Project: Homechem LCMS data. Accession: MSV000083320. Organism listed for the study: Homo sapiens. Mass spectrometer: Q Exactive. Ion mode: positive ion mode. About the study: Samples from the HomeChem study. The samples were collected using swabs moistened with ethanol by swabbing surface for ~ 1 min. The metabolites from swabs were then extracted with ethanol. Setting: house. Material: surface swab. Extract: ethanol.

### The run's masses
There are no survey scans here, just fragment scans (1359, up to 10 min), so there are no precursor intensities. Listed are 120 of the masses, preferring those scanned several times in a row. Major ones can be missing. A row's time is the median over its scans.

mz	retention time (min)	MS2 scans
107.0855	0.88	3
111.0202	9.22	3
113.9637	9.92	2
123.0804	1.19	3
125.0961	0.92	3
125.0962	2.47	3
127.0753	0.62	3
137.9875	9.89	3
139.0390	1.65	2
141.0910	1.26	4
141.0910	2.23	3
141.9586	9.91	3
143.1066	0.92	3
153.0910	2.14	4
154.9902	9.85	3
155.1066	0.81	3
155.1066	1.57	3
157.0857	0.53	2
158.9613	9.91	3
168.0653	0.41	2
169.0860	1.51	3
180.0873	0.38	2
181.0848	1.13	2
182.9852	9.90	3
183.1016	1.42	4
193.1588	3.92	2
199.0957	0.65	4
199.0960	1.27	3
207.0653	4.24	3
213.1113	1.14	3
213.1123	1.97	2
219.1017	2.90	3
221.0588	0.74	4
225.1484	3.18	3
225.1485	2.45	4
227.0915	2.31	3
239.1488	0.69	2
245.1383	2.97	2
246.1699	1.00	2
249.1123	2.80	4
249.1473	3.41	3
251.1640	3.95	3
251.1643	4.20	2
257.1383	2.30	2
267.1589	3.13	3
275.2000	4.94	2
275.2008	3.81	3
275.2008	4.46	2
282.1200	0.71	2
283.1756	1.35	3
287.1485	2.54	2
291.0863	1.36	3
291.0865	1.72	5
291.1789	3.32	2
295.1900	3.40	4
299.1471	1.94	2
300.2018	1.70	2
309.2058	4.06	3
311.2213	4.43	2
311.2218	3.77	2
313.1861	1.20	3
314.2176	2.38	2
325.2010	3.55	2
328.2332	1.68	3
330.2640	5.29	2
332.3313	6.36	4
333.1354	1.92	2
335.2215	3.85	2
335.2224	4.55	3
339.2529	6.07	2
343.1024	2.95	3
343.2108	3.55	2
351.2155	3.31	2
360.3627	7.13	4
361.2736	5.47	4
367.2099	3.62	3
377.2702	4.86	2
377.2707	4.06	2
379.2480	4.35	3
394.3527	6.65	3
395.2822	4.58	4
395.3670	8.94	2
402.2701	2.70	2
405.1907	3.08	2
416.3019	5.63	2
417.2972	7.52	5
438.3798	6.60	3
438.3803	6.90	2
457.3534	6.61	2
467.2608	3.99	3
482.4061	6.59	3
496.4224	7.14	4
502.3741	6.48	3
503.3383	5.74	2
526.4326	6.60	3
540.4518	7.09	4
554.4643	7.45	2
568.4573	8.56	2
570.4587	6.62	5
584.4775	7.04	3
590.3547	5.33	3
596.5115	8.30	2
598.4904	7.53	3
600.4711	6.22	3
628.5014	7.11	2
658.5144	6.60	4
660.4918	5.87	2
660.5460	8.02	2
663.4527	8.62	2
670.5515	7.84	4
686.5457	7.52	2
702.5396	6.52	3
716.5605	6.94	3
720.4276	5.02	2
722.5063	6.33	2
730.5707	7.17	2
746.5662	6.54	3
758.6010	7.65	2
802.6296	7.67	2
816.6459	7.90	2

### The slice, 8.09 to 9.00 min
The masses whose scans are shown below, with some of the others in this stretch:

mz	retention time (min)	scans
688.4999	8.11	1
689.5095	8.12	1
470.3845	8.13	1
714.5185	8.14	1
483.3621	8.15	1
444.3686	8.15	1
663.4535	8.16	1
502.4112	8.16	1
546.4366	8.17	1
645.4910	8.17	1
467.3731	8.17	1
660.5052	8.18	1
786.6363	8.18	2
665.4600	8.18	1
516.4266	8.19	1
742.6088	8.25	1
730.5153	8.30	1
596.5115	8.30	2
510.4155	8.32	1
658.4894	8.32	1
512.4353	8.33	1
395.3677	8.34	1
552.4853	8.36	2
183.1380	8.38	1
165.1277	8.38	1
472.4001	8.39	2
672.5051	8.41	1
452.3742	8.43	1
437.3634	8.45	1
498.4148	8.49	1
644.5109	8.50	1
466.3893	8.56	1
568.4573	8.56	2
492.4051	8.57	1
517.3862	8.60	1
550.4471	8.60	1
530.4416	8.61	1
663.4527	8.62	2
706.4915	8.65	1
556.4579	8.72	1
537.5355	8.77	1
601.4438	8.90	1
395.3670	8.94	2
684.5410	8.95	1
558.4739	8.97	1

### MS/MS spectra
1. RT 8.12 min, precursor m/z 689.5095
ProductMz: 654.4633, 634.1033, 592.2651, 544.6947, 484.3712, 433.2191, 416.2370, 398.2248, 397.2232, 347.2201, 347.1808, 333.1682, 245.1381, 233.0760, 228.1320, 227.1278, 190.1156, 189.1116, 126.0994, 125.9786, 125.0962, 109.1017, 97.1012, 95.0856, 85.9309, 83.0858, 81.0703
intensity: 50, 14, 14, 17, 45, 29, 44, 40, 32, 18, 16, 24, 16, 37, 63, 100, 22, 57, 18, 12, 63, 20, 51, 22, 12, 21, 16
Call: Low-mass fragments fit 125.0962 C8H13O+, 109.1017 C8H13+, 97.1012 C7H13+, 95.0856 C7H11+, 83.0858 C6H11+, 81.0703 C6H9+.

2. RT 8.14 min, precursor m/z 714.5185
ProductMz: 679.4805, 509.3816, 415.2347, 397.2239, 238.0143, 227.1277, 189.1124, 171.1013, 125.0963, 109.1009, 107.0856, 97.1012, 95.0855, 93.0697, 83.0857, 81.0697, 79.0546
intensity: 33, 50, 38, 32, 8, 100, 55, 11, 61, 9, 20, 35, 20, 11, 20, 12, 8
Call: Ion formula probably C39H72NO10+.
Fragment ions:
  79.0546 = C6H7+
  81.0697 = C6H9+
  83.0857 = C6H11+
  93.0697 = C7H9+
  95.0855 = C7H11+
  97.1012 = C7H13+
  107.0856 = C8H11+
  109.1009 = C8H13+
  125.0963 = C8H13O+
  171.1013 = C9H15O3+
  189.1124 = C9H17O4+
  227.1277 = C12H19O4+
  509.3816 = C30H53O6+
  679.4805 = C39H67O9+ loss of H2O + NH3

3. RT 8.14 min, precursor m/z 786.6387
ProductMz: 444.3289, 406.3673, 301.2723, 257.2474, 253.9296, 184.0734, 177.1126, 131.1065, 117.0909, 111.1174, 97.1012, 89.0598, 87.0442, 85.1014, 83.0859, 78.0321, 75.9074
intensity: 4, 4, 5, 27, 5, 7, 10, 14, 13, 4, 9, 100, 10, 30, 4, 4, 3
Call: Low-mass fragments fit 131.1065 C7H15O2+, 117.0909 C6H13O2+, 97.1012 C7H13+, 89.0598 C4H9O2+, 87.0442 C4H7O2+, 85.1014 C6H13+.

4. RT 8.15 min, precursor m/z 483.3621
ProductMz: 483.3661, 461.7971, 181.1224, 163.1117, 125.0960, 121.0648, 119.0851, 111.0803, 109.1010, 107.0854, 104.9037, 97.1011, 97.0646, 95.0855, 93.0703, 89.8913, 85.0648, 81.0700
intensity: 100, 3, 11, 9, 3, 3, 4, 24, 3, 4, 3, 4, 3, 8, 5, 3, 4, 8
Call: Low-mass fragments fit 163.1117 C11H15O+, 125.0960 C8H13O+, 121.0648 C8H9O+, 119.0851 C9H11+, 111.0803 C7H11O+, 109.1010 C8H13+, 107.0854 C8H11+, 97.1011 C7H13+, 97.0646 C6H9O+, 95.0855 C7H11+, 93.0703 C7H9+, 85.0648 C5H9O+, 81.0700 C6H9+.

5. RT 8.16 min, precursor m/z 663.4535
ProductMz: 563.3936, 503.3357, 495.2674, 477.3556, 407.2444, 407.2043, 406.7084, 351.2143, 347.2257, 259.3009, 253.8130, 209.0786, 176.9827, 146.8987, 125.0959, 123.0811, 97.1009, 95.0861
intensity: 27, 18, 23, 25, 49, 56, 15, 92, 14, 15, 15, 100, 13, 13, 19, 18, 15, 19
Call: Ion formula probably C42H64O4P+. This scan alone may not settle the call.

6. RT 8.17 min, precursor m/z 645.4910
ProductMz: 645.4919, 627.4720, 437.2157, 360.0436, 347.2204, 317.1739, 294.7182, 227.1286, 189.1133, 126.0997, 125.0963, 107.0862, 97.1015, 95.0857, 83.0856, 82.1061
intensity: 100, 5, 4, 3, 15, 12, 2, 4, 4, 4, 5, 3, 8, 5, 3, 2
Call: C34H70NaO9+; most likely C34H70O9 as [M+Na]+. No structure assigned. Likely class: Organooxygen compounds. Another ion of the same compound would help confirm this.
Fragment ions:
  83.0856 = C6H11+
  95.0857 = C7H11+
  97.1015 = C7H13+
  107.0862 = C8H11+
  125.0963 = C8H13O+
  227.1286 = C12H19O4+
  645.4919 = C34H70NaO9+ precursor

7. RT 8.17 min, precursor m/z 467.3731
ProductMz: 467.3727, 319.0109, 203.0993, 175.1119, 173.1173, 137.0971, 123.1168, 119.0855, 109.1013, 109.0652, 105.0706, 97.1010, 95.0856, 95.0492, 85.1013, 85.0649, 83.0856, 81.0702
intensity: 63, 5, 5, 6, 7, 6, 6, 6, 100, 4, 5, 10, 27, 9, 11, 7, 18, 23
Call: Ion formula probably C28H51O5+.
Fragment ions:
  81.0702 = C6H9+
  83.0856 = C6H11+
  85.0649 = C5H9O+
  85.1013 = C6H13+
  95.0492 = C6H7O+
  95.0856 = C7H11+
  97.1010 = C7H13+
  105.0706 = C8H9+
  109.0652 = C7H9O+
  109.1013 = C8H13+
  119.0855 = C9H11+
  123.1168 = C9H15+
  137.0971 = C9H13O+
  173.1173 = C9H17O3+
  175.1119 = C12H15O+
  467.3727 = C28H51O5+ precursor

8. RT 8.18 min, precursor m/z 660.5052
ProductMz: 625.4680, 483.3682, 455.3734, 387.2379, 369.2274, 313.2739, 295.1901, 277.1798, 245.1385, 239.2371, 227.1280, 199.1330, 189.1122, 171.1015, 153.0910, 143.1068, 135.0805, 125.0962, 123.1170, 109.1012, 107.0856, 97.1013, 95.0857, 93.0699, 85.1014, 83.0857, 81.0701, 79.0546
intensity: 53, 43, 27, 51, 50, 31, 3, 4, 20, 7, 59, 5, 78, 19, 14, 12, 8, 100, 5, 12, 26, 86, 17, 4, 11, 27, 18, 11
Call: Ion formula probably C36H70NO9+.
Fragment ions:
  79.0546 = C6H7+
  81.0701 = C6H9+
  83.0857 = C6H11+
  85.1014 = C6H13+
  93.0699 = C7H9+
  95.0857 = C7H11+
  97.1013 = C7H13+
  107.0856 = C8H11+
  109.1012 = C8H13+
  123.1170 = C9H15+
  125.0962 = C8H13O+
  135.0805 = C9H11O+
  143.1068 = C8H15O2+
  153.0910 = C9H13O2+
  171.1015 = C9H15O3+
  189.1122 = C9H17O4+
  199.1330 = C11H19O3+
  227.1280 = C12H19O4+
  239.2371 = C16H31O+
  245.1385 = C12H21O5+
  313.2739 = C19H37O3+
  387.2379 = C20H35O7+
  455.3734 = C27H51O5+
  483.3682 = C28H51O6+
  625.4680 = C36H65O8+ loss of H2O + NH3

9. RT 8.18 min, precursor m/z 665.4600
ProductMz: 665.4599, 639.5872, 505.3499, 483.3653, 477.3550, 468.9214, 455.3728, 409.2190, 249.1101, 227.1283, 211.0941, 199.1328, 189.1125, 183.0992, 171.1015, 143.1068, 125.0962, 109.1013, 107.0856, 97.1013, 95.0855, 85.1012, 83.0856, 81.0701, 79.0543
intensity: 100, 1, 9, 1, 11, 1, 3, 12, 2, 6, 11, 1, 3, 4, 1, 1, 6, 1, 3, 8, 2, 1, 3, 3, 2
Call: Ion formula probably C36H66NaO9+.
Fragment ions:
  79.0543 = C6H7+
  81.0701 = C6H9+
  83.0856 = C6H11+
  85.1012 = C6H13+
  95.0855 = C7H11+
  97.1013 = C7H13+
  107.0856 = C8H11+
  109.1013 = C8H13+
  125.0962 = C8H13O+
  143.1068 = C8H15O2+
  171.1015 = C9H15O3+
  183.0992 = C8H16NaO3+
  189.1125 = C9H17O4+
  199.1328 = C11H19O3+
  211.0941 = C9H16NaO4+
  227.1283 = C12H19O4+
  249.1101 = C12H18NaO4+
  409.2190 = C20H34NaO7+
  455.3728 = C27H51O5+
  477.3550 = C27H50NaO5+
  483.3653 = C26H52NaO6+
  505.3499 = C28H50NaO6+
  665.4599 = C36H66NaO9+ precursor

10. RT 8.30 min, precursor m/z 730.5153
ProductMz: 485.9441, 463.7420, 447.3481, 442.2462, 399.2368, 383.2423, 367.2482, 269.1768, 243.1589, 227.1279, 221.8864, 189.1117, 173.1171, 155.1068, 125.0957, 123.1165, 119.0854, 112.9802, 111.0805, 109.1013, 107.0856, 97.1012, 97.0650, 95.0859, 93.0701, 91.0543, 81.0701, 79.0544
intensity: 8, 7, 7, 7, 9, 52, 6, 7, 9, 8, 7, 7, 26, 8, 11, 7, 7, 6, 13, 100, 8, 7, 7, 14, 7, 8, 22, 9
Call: Tentative formulas, best first: C45H68N3O5+ 0.09. Low-mass fragments fit 173.1171 C9H17O3+, 155.1068 C9H15O2+, 123.1165 C9H15+, 119.0854 C9H11+, 111.0805 C7H11O+, 109.1013 C8H13+, 107.0856 C8H11+, 97.1012 C7H13+, 97.0650 C6H9O+, 95.0859 C7H11+, 93.0701 C7H9+, 91.0543 C7H7+, 81.0701 C6H9+, 79.0544 C6H7+.

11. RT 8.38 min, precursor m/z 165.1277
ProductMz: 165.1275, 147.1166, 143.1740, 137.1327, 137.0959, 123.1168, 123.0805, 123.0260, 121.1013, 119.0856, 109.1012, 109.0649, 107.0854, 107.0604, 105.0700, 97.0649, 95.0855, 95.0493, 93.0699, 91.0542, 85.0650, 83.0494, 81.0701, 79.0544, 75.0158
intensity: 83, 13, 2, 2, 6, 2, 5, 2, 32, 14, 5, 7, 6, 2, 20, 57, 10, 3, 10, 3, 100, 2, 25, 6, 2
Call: Composition C11H17O+; not identified further.
Fragment ions:
  79.0544 = C6H7+ loss of C5H10O
  81.0701 = C6H9+ loss of C5H8O
  85.0650 = C5H9O+ loss of C6H8
  93.0699 = C7H9+ loss of C4H8O
  95.0855 = C7H11+ loss of C4H6O
  97.0649 = C6H9O+ loss of C5H8
  105.0700 = C8H9+ loss of C3H8O
  107.0854 = C8H11+ loss of C3H6O
  109.0649 = C7H9O+ loss of C4H8
  109.1012 = C8H13+ loss of C3H4O
  119.0856 = C9H11+ loss of C2H6O
  121.1013 = C9H13+ loss of C2H4O
  123.0805 = C8H11O+ loss of C3H6
  137.0959 = C9H13O+ loss of C2H4
  147.1166 = C11H15+ loss of H2O
  165.1275 = C11H17O+ precursor

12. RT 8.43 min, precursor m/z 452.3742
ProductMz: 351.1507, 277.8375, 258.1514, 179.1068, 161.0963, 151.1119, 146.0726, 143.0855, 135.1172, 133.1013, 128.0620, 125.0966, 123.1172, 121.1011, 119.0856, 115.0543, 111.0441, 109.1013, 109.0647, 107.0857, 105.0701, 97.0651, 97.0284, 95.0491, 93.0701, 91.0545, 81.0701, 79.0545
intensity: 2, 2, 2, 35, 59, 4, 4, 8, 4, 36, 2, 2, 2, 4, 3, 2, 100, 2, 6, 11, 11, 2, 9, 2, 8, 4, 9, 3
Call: Ion formula probably C27H50NO4+.
Fragment ions:
  81.0701 = C6H9+
  93.0701 = C7H9+
  97.0284 = C5H5O2+
  105.0701 = C8H9+
  107.0857 = C8H11+
  109.0647 = C7H9O+
  111.0441 = C6H7O2+
  121.1011 = C9H13+
  133.1013 = C10H13+
  135.1172 = C10H15+
  143.0855 = C11H11+
  151.1119 = C10H15O+
  161.0963 = C11H13O+
  179.1068 = C11H15O2+

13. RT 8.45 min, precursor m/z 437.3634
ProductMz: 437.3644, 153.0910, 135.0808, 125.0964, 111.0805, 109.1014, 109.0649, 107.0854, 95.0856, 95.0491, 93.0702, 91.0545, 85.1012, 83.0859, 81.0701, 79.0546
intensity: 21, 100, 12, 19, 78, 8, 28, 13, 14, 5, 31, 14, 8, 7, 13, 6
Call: Composition C27H49O4+; not identified further.
Fragment ions:
  79.0546 = C6H7+
  81.0701 = C6H9+
  83.0859 = C6H11+
  85.1012 = C6H13+
  91.0545 = C7H7+
  93.0702 = C7H9+
  95.0491 = C6H7O+
  95.0856 = C7H11+
  107.0854 = C8H11+
  109.0649 = C7H9O+
  109.1014 = C8H13+
  111.0805 = C7H11O+
  125.0964 = C8H13O+
  135.0808 = C9H11O+
  153.0910 = C9H13O2+
  437.3644 = C27H49O4+ precursor

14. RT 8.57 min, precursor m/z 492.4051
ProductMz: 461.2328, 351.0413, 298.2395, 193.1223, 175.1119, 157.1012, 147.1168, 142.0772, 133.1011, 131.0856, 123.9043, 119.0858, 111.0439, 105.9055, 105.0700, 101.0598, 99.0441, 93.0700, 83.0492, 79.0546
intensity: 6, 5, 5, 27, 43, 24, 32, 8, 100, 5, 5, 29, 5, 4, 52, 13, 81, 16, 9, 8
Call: C30H54NO4+; most likely C30H50O4 as [M+NH4]+. No structure assigned.
Fragment ions:
  79.0546 = C6H7+
  83.0492 = C5H7O+
  93.0700 = C7H9+
  99.0441 = C5H7O2+
  101.0598 = C5H9O2+
  105.0700 = C8H9+
  111.0439 = C6H7O2+
  119.0858 = C9H11+
  131.0856 = C10H11+
  133.1011 = C10H13+
  147.1168 = C11H15+
  157.1012 = C12H13+
  175.1119 = C12H15O+
  193.1223 = C12H17O2+

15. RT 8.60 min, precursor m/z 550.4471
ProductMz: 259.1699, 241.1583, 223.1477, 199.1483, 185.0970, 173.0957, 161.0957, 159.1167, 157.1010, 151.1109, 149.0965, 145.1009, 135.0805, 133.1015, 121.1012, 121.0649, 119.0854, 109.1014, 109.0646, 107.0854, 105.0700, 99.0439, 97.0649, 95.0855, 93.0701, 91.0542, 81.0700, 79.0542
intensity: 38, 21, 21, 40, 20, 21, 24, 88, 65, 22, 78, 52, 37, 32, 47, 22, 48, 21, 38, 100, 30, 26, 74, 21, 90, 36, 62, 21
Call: Composition C33H60NO5+; not identified further.
Fragment ions:
  79.0542 = C6H7+
  81.0700 = C6H9+
  91.0542 = C7H7+
  93.0701 = C7H9+
  95.0855 = C7H11+
  97.0649 = C6H9O+
  99.0439 = C5H7O2+
  105.0700 = C8H9+
  107.0854 = C8H11+
  109.0646 = C7H9O+
  109.1014 = C8H13+
  119.0854 = C9H11+
  121.0649 = C8H9O+
  121.1012 = C9H13+
  133.1015 = C10H13+
  135.0805 = C9H11O+
  145.1009 = C11H13+
  149.0965 = C10H13O+
  151.1109 = C10H15O+
  157.1010 = C12H13+
  159.1167 = C12H15+
  161.0957 = C11H13O+
  173.0957 = C12H13O+
  185.0970 = C13H13O+
  199.1483 = C15H19+
  223.1477 = C17H19+
  241.1583 = C17H21O+
  259.1699 = C17H23O2+

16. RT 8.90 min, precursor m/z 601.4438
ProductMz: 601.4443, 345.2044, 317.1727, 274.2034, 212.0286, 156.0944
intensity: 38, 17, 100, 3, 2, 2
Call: Ion formula probably C35H62NaO6+.
Fragment ions:
  317.1727 = C17H26NaO4+
  345.2044 = C19H30NaO4+
  601.4443 = C35H62NaO6+ precursor

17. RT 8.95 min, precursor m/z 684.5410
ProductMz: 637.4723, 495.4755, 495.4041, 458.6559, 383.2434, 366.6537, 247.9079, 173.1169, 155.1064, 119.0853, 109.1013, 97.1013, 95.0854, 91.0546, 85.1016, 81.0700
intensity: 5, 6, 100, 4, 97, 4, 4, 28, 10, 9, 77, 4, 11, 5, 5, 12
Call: Ion formula probably C39H74NO8+.
Fragment ions:
  81.0700 = C6H9+
  85.1016 = C6H13+
  91.0546 = C7H7+
  95.0854 = C7H11+
  97.1013 = C7H13+
  109.1013 = C8H13+
  119.0853 = C9H11+
  155.1064 = C9H15O2+
  173.1169 = C9H17O3+
  383.2434 = C21H35O6+
  495.4041 = C30H55O5+
  495.4755 = C32H63O3+

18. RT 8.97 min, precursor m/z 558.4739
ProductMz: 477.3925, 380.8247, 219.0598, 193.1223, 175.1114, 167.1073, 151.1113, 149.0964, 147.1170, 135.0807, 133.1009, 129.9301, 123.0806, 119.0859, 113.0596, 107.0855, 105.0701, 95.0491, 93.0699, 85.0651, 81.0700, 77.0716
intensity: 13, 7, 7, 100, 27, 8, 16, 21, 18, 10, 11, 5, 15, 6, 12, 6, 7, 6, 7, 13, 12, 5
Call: Tentative formulas, best first: C32H64NO6+ 0.84. Top candidate: [M+NH4]+ of C32H60O6. If C32H64NO6+: assigned ions: 477.3925 C30H53O4+, 193.1223 C12H17O2+, 175.1114 C12H15O+, 167.1073 C10H15O2+, 151.1113 C10H15O+, 149.0964 C10H13O+, 147.1170 C11H15+, 135.0807 C9H11O+, 133.1009 C10H13+, 123.0806 C8H11O+, 119.0859 C9H11+, 113.0596 C6H9O2+, 107.0855 C8H11+, 105.0701 C8H9+, 95.0491 C6H7O+, 93.0699 C7H9+, 85.0651 C5H9O+, 81.0700 C6H9+.

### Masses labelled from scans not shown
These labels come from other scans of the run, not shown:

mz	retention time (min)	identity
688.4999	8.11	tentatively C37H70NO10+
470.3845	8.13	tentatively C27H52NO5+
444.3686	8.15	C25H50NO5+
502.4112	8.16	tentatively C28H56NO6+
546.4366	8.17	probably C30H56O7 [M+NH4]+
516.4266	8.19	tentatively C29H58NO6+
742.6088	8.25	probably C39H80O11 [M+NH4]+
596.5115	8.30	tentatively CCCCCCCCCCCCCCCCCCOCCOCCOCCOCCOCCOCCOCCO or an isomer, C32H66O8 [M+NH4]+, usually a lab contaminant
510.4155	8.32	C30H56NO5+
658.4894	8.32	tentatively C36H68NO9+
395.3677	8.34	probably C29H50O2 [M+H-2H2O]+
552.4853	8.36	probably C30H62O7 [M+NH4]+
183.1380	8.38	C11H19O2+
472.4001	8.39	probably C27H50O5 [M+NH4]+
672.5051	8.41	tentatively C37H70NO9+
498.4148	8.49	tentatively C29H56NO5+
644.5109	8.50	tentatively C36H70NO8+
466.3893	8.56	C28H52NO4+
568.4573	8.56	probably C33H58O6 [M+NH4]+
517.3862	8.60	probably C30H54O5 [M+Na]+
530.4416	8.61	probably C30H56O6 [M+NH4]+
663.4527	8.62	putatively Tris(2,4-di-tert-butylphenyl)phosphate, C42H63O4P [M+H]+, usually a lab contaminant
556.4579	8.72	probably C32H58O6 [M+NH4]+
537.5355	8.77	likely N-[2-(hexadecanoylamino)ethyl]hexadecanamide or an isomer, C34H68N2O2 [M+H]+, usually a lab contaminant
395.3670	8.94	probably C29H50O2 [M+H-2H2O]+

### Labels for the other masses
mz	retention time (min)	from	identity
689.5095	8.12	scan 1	unlabelled
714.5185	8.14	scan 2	tentatively C39H72NO10+
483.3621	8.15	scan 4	unlabelled
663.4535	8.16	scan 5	tentatively C42H64O4P+
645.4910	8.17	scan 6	probably C34H70O9 [M+Na]+
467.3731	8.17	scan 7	tentatively C28H51O5+
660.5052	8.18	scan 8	tentatively C36H70NO9+
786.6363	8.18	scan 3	unlabelled
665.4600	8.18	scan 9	tentatively C36H66NaO9+
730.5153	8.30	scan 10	unlabelled
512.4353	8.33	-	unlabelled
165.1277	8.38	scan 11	C11H17O+
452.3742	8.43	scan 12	tentatively C27H50NO4+
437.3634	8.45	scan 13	C27H49O4+
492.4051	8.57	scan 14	probably C30H50O4 [M+NH4]+
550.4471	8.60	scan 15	C33H60NO5+
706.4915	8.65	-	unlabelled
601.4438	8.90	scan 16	tentatively C35H62NaO6+
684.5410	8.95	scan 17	tentatively C39H74NO8+
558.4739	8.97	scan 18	unlabelled